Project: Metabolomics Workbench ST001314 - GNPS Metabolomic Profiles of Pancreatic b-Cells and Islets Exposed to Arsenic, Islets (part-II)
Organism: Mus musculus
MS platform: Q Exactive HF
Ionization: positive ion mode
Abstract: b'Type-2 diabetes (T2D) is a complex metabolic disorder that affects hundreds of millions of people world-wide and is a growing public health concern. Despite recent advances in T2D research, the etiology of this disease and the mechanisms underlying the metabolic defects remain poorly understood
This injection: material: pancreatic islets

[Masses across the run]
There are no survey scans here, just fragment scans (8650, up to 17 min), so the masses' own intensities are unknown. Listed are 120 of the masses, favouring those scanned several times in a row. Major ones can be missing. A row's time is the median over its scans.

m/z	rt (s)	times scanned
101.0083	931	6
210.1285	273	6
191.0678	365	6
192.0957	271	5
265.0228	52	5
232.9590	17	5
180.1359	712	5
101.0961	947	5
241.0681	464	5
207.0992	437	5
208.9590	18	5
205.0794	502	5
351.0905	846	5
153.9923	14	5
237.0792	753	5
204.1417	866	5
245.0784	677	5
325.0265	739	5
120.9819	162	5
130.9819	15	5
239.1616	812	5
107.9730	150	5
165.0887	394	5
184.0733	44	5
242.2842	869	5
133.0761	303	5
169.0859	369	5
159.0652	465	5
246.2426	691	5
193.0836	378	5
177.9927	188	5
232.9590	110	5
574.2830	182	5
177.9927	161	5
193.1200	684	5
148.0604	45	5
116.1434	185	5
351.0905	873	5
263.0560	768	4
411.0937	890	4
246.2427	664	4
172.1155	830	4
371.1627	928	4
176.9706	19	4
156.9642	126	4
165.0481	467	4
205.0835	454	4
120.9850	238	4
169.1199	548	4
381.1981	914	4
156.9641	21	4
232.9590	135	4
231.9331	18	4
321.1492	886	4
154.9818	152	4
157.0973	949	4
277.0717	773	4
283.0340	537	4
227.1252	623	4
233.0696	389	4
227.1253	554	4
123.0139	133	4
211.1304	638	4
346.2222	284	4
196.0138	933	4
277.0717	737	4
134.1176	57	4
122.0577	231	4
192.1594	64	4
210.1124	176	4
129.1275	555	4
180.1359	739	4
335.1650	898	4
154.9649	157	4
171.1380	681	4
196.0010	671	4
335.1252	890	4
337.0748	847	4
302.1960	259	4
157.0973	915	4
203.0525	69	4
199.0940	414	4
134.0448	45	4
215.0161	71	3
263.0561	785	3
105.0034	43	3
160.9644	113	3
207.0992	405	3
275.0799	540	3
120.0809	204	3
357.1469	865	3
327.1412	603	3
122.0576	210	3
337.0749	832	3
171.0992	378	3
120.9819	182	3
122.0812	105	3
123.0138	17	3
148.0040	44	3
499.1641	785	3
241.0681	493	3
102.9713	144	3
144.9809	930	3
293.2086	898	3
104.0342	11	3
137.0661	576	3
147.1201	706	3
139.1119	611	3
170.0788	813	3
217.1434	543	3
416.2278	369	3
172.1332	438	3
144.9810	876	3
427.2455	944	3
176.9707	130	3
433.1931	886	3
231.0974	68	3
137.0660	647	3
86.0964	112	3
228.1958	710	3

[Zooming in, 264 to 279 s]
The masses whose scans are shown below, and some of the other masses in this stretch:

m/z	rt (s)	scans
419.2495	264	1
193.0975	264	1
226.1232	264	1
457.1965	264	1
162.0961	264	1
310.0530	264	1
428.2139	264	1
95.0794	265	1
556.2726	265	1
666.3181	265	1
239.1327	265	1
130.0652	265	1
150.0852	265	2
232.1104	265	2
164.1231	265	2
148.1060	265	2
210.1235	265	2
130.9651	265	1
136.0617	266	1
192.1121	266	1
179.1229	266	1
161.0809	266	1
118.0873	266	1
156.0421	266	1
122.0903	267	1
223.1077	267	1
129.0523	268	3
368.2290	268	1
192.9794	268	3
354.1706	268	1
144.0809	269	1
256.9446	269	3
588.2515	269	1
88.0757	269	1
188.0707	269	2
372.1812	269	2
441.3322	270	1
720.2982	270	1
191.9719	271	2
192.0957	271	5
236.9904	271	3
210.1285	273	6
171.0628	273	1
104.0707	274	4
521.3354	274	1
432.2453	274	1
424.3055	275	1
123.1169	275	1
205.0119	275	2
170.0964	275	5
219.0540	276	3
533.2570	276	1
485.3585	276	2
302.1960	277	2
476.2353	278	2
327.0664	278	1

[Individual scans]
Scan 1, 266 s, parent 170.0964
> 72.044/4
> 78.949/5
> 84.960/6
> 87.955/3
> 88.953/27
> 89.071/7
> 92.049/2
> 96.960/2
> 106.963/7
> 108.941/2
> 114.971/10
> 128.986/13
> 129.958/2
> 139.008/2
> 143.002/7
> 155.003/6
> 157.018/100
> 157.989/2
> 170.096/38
Best ion formula, uncertain: C12H12N+. Much of the strong signal is not assigned to this ion.

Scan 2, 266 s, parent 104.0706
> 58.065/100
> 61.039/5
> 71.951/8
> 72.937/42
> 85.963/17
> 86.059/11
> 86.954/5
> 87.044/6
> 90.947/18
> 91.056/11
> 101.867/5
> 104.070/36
Likely formula C4H9NO2 ([M+H]+, ion C4H10NO2+). (p = 0.95).
Fragment ions: m/z 58.065 C3H8N+ loss of CH2O2; m/z 86.059 C4H8NO+ loss of H2O; m/z 87.044 C4H7O2+ loss of NH3; m/z 104.070 precursor
Possible structures for C4H9NO2 [M+H]+ (probability): 2-aminobutyric acid, CCC(N)C(=O)O: 50%; Dimethylglycine, CN(C)CC(=O)O: 5%; something else: 45%

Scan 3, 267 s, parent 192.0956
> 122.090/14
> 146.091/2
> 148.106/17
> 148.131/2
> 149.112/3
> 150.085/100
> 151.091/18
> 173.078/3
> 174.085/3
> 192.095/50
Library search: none. No formula scored well. Losses from the precursor: C2H2O to 150.085, CO2 to 148.106.

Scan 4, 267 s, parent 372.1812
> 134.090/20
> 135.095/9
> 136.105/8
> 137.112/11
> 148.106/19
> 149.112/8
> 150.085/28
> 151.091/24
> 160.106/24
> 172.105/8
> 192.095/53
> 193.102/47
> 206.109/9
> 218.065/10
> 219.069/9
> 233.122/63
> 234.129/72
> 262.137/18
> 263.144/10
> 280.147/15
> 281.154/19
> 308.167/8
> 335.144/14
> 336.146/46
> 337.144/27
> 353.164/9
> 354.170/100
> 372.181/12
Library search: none. No formula scored well. Losses from the precursor: H2O to 354.170, H2O + NH3 to 337.144.

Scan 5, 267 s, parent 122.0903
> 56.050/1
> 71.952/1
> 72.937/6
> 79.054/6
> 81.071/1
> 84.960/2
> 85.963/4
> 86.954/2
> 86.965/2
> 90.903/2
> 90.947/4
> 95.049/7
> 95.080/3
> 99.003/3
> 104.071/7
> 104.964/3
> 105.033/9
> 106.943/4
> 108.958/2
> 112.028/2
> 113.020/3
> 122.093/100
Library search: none. No formula scored well. Losses from the precursor: HCN to 95.080.

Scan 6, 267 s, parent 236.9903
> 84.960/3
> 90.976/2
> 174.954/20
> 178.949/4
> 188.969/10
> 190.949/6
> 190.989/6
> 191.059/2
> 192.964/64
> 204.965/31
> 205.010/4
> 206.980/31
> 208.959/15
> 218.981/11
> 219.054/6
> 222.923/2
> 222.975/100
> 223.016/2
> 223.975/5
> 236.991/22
Reads as inorganic or metal-containing ion. (p = 0.80)

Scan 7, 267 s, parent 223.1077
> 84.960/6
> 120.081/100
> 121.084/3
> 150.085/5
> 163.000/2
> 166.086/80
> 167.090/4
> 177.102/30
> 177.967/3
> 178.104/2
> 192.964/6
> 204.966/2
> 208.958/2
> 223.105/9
Glycyl-L-phenylalanine, C11H14N2O3, [M+H]+, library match (level 2). SMILES OC(=O)C(Cc1ccccc1)NC(=O)CN.
Fragment ions: m/z 120.081 C8H10N+ phenylalanine immonium; m/z 166.086 C9H12NO2+ (*NC(Cc1ccccc1)C(=O)O); m/z 177.102 C10H13N2O+ loss of CH2O2

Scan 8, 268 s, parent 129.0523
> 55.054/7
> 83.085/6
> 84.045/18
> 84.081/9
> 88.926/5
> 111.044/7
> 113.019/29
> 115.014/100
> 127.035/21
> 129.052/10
Likely magnesium adduct ion: MgC6H10Na+. (p = 0.62)

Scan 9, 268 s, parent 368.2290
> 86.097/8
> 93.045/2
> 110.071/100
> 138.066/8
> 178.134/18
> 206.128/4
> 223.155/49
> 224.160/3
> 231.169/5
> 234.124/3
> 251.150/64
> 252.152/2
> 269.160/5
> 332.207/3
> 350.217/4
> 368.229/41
Tentatively CC(C)CC(NC(=O)C(N)Cc1cnc[nH]1)C(=O)NC(C(=O)O)C(C)C or a related isomer (C17H29N5O4, [M+H]+). (p = 0.51).
Fragment ions: m/z 86.097 C5H12N+; m/z 110.071 C5H8N3+; m/z 138.066 C6H8N3O+; m/z 178.134 C10H16N3+; m/z 223.155 C11H19N4O+; m/z 251.150 C12H19N4O2+; m/z 269.160 C12H21N4O3+ loss of C5H9NO; m/z 368.229 precursor
Possible structures for C17H29N5O4 [M+H]+ (probability): CC(C)CC(NC(=O)C(N)Cc1cnc[nH]1)C(=O)NC(C(=O)O)C(C)C: 7%; CCC(C)C(NC(=O)C(N)Cc1cnc[nH]1)C(=O)NC(C(=O)O)C(C)C: 3%; something else: 90%

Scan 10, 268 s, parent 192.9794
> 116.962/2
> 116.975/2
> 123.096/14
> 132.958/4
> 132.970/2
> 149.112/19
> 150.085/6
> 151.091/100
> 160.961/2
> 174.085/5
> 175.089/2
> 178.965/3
Reads as inorganic or metal-containing ion. This scan alone may not settle the call. (p = 0.78)

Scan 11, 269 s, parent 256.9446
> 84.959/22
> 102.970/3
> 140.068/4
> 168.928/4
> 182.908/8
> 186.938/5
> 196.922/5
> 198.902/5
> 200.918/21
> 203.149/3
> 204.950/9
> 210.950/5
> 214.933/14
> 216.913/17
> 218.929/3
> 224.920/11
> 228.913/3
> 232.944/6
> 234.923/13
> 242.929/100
Reads as inorganic or metal-containing ion. (p = 0.80)

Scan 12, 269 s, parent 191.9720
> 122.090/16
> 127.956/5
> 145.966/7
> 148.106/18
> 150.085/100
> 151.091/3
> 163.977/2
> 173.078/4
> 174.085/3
Reads as inorganic or metal-containing ion. This scan alone may not settle the call. (p = 0.78)

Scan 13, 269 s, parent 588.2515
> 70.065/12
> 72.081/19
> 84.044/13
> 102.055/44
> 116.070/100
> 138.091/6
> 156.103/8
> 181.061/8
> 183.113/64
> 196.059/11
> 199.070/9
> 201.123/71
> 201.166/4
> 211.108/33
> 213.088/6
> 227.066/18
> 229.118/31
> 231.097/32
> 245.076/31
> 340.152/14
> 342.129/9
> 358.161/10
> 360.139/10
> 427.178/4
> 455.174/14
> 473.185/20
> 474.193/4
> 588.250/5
Likely formula C24H37N5O12 ([M+H]+, ion C24H38N5O12+). (p = 1.00). Likely class: Polypeptides.
Fragment ions: m/z 70.065 C4H8N+; m/z 72.081 C4H10N+; m/z 84.044 C4H6NO+; m/z 102.055 C4H8NO2+; m/z 116.070 C5H10NO2+; m/z 138.091 C8H12NO+; m/z 181.061 C8H9N2O3+; m/z 183.113 C9H15N2O2+; m/z 199.070 C8H11N2O4+; m/z 201.123 C9H17N2O3+; m/z 211.108 C10H15N2O3+; m/z 213.088 C9H13N2O4+; m/z 227.066 C9H11N2O5+; m/z 229.118 C10H17N2O4+; m/z 231.097 C9H15N2O5+; m/z 245.076 C9H13N2O6+; m/z 340.152 C17H24O7+•; m/z 342.129 C14H20N3O7+; m/z 358.161 C15H24N3O7+; m/z 360.139 C14H22N3O8+; m/z 455.174 C16H29N3O12+•; m/z 588.250 precursor
Possible structures for C24H37N5O12 [M+H]+ (probability): CC(C)C(NC(=O)C(N)CCC(=O)O)C(=O)NC(CCC(=O)O)C(=O)NC(CC(=O)O)C(=O)N1CCCC1C(=O)O (in silico): 21%; something else: 79%

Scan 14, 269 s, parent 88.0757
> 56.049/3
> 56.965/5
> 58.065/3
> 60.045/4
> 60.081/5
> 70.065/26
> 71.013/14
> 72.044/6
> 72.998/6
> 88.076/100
Likely formula C4H9NO ([M+H]+, ion C4H10NO+). (p = 0.99).
Fragment ions: m/z 56.049 C3H6N+ loss of CH4O; m/z 58.065 C3H8N+ loss of CH2O; m/z 60.045 C2H6NO+ loss of C2H4; m/z 60.081 C3H10N+ loss of CO; m/z 70.065 C4H8N+ loss of H2O; m/z 72.044 C3H6NO+ loss of CH4; m/z 88.076 precursor
Possible structures for C4H9NO [M+H]+ (probability): Dimethylacetamide, CC(=O)N(C)C: 31%; Isobutyramide, CC(C)C(N)=O: 6%; something else: 63%

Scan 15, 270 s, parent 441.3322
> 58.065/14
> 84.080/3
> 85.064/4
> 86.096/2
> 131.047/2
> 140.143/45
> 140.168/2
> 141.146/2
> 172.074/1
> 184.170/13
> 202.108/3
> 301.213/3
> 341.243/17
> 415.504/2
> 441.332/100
Likely formula C24H44N2O5 ([M+H]+, ion C24H45N2O5+). (p = 0.98).
Fragment ions: m/z 58.065 C3H8N+; m/z 84.080 C5H10N+; m/z 85.064 C5H9O+; m/z 140.143 C9H18N+; m/z 184.170 C11H22NO+; m/z 202.108 C9H16NO4+; m/z 341.243 C18H33N2O4+; m/z 441.332 precursor

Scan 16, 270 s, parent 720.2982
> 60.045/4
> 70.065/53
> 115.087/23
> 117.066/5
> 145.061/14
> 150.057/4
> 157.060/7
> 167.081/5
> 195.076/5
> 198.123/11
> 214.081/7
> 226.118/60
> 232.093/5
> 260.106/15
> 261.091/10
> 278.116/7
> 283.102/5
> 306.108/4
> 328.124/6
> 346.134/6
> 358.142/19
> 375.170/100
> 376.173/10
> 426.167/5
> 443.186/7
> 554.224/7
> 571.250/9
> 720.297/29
Likely formula C27H45N9O12S ([M+H]+, ion C27H46N9O12S+). (p = 0.94). Likely class: Polypeptides.
Fragment ions: m/z 60.045 C2H6NO+; m/z 70.065 C4H8N+; m/z 115.087 C5H11N2O+; m/z 117.066 C4H9N2O2+; m/z 145.061 C5H9N2O3+; m/z 150.057 C5H12NO2S+; m/z 157.060 C6H9N2O3+; m/z 167.081 C8H11N2O2+; m/z 198.123 C9H16N3O2+; m/z 328.124 C11H22NO10+; m/z 426.167 C15H24N9O4S+; m/z 443.186 C16H31N2O12+; m/z 720.297 precursor

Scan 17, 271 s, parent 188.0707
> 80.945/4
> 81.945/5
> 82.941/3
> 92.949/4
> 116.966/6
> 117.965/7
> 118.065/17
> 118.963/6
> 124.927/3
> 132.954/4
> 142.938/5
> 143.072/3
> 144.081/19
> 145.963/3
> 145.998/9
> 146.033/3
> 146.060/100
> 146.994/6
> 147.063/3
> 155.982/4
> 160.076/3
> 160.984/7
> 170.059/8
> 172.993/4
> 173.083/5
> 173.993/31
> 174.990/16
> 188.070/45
The ion is C11H10NO2+. (p = 1.00).
Fragment ions: m/z 118.065 C8H8N+ loss of C3H2O2; m/z 144.081 C10H10N+ loss of CO2; m/z 146.060 C9H8NO+ loss of C2H2O; m/z 170.059 C11H8NO+ loss of H2O; m/z 188.070 precursor

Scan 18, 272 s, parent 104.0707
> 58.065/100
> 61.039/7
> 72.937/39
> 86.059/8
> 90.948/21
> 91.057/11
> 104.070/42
Likely formula C4H9NO2 ([M+H]+, ion C4H10NO2+). (p = 0.99).
Fragment ions: m/z 58.065 C3H8N+ loss of CH2O2; m/z 86.059 C4H8NO+ loss of H2O; m/z 104.070 precursor
Possible structures for C4H9NO2 [M+H]+ (probability): 2-aminobutyric acid, CCC(N)C(=O)O: 34%; Dimethylglycine, CN(C)CC(=O)O: 6%; 2-hydroxy-N,N-dimethylacetamide, CN(C)C(=O)CO: 4%; something else: 56%

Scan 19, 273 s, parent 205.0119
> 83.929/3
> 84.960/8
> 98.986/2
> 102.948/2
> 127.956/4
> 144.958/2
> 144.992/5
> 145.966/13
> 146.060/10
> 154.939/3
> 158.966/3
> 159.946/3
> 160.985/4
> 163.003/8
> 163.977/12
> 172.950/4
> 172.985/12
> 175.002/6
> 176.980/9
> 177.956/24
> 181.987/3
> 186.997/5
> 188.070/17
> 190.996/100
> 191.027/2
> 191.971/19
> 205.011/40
Reads as inorganic or metal-containing ion. This scan alone may not settle the call. (p = 0.78)

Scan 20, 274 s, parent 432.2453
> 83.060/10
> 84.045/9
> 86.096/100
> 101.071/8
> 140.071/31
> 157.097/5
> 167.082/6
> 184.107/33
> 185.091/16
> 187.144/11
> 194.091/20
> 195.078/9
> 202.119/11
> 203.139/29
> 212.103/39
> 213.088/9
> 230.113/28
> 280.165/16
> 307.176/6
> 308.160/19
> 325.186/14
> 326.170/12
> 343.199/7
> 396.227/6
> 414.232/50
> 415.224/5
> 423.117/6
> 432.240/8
Likely formula C18H33N5O7 ([M+H]+, ion C18H34N5O7+). (p = 0.99).
Fragment ions: m/z 83.060 C4H7N2+; m/z 84.045 C4H6NO+; m/z 86.096 C5H12N+; m/z 101.071 C4H9N2O+; m/z 140.071 C7H10NO2+; m/z 157.097 C7H13N2O2+; m/z 167.082 C8H11N2O2+; m/z 184.107 C8H14N3O2+; m/z 185.091 C8H13N2O3+; m/z 187.144 C9H19N2O2+; m/z 194.091 C9H12N3O2+; m/z 202.119 C8H16N3O3+; m/z 203.139 C9H19N2O3+; m/z 212.103 C9H14N3O3+; m/z 230.113 C9H16N3O4+; m/z 280.165 C14H22N3O3+; m/z 308.160 C15H22N3O4+; m/z 325.186 C15H25N4O4+; m/z 326.170 C15H24N3O5+; m/z 432.240 precursor
Possible structures for C18H33N5O7 [M+H]+ (probability): CC(C)CC(NC(=O)C(NC(=O)C(N)CCC(N)=O)C(C)O)C(=O)NC(C)C(=O)O (in silico): 13%; something else: 87%

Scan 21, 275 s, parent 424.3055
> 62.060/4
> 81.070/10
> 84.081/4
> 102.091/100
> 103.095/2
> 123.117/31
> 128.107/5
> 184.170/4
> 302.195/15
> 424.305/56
The ion is C24H42NO5+. (p = 0.99).
Fragment ions: m/z 62.060 C2H8NO+; m/z 81.070 C6H9+; m/z 102.091 C5H12NO+; m/z 123.117 C9H15+; m/z 128.107 C7H14NO+; m/z 184.170 C11H22NO+; m/z 424.305 precursor

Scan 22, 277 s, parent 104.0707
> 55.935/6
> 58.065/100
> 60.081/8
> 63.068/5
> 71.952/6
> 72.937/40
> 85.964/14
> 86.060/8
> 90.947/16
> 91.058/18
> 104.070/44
Likely formula C4H9NO2 ([M+H]+, ion C4H10NO2+). (p = 0.95).
Fragment ions: m/z 58.065 C3H8N+ loss of CH2O2; m/z 60.081 C3H10N+ loss of CO2; m/z 86.060 C4H8NO+ loss of H2O; m/z 104.070 precursor
Possible structures for C4H9NO2 [M+H]+ (probability): 2-aminobutyric acid, CCC(N)C(=O)O: 49%; Dimethylglycine, CN(C)CC(=O)O: 5%; something else: 46%

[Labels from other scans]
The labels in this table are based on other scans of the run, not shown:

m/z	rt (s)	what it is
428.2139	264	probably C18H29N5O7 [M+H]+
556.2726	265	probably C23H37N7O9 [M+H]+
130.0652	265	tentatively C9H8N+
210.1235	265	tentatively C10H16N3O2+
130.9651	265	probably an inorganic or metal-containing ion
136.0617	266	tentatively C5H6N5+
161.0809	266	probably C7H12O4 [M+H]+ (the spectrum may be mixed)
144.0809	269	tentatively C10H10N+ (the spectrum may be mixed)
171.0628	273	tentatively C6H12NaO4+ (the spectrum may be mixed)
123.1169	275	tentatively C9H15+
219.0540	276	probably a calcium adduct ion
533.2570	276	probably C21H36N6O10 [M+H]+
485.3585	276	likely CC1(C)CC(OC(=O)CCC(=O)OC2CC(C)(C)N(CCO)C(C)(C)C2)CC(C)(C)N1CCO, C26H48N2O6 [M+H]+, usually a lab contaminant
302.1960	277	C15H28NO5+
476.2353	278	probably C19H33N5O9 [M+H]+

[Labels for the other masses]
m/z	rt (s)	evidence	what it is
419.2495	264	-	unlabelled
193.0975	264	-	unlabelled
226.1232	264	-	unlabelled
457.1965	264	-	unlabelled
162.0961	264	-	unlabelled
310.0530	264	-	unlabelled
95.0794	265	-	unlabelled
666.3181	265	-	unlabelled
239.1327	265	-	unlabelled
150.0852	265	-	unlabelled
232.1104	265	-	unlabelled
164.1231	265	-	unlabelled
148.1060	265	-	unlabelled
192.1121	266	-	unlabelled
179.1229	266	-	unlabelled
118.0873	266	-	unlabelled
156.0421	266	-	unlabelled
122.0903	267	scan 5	unlabelled
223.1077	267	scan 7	putatively Glycyl-L-phenylalanine, C11H14N2O3 [M+H]+
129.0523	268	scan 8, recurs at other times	probably a magnesium adduct ion (perhaps background, or a peak's tail)
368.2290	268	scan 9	tentatively CC(C)CC(NC(=O)C(N)Cc1cnc[nH]1)C(=O)NC(C(=O)O)C(C)C or an isomer, C17H29N5O4 [M+H]+
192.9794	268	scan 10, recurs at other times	probably an inorganic or metal-containing ion (perhaps background, or a peak's tail)
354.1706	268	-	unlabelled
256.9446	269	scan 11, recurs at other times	probably an inorganic or metal-containing ion (perhaps background, or a peak's tail)
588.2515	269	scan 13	probably C24H37N5O12 [M+H]+
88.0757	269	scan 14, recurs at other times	probably C4H9NO [M+H]+ (perhaps background, or a peak's tail)
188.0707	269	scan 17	C11H10NO2+
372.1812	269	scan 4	unlabelled
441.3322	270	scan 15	probably C24H44N2O5 [M+H]+
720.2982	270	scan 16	probably C27H45N9O12S [M+H]+
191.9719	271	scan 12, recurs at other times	probably an inorganic or metal-containing ion (perhaps background, or a peak's tail)
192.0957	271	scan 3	unlabelled
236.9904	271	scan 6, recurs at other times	probably an inorganic or metal-containing ion (perhaps background, or a peak's tail)
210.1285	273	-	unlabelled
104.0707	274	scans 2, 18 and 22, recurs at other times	probably C4H9NO2 [M+H]+ (perhaps background, or a peak's tail)
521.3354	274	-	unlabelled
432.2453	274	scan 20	probably C18H33N5O7 [M+H]+
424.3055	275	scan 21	C24H42NO5+
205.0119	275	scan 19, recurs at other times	probably an inorganic or metal-containing ion (perhaps background, or a peak's tail)
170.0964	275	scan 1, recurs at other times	tentatively C12H12N+ (the spectrum may be mixed) (perhaps background, or a peak's tail)
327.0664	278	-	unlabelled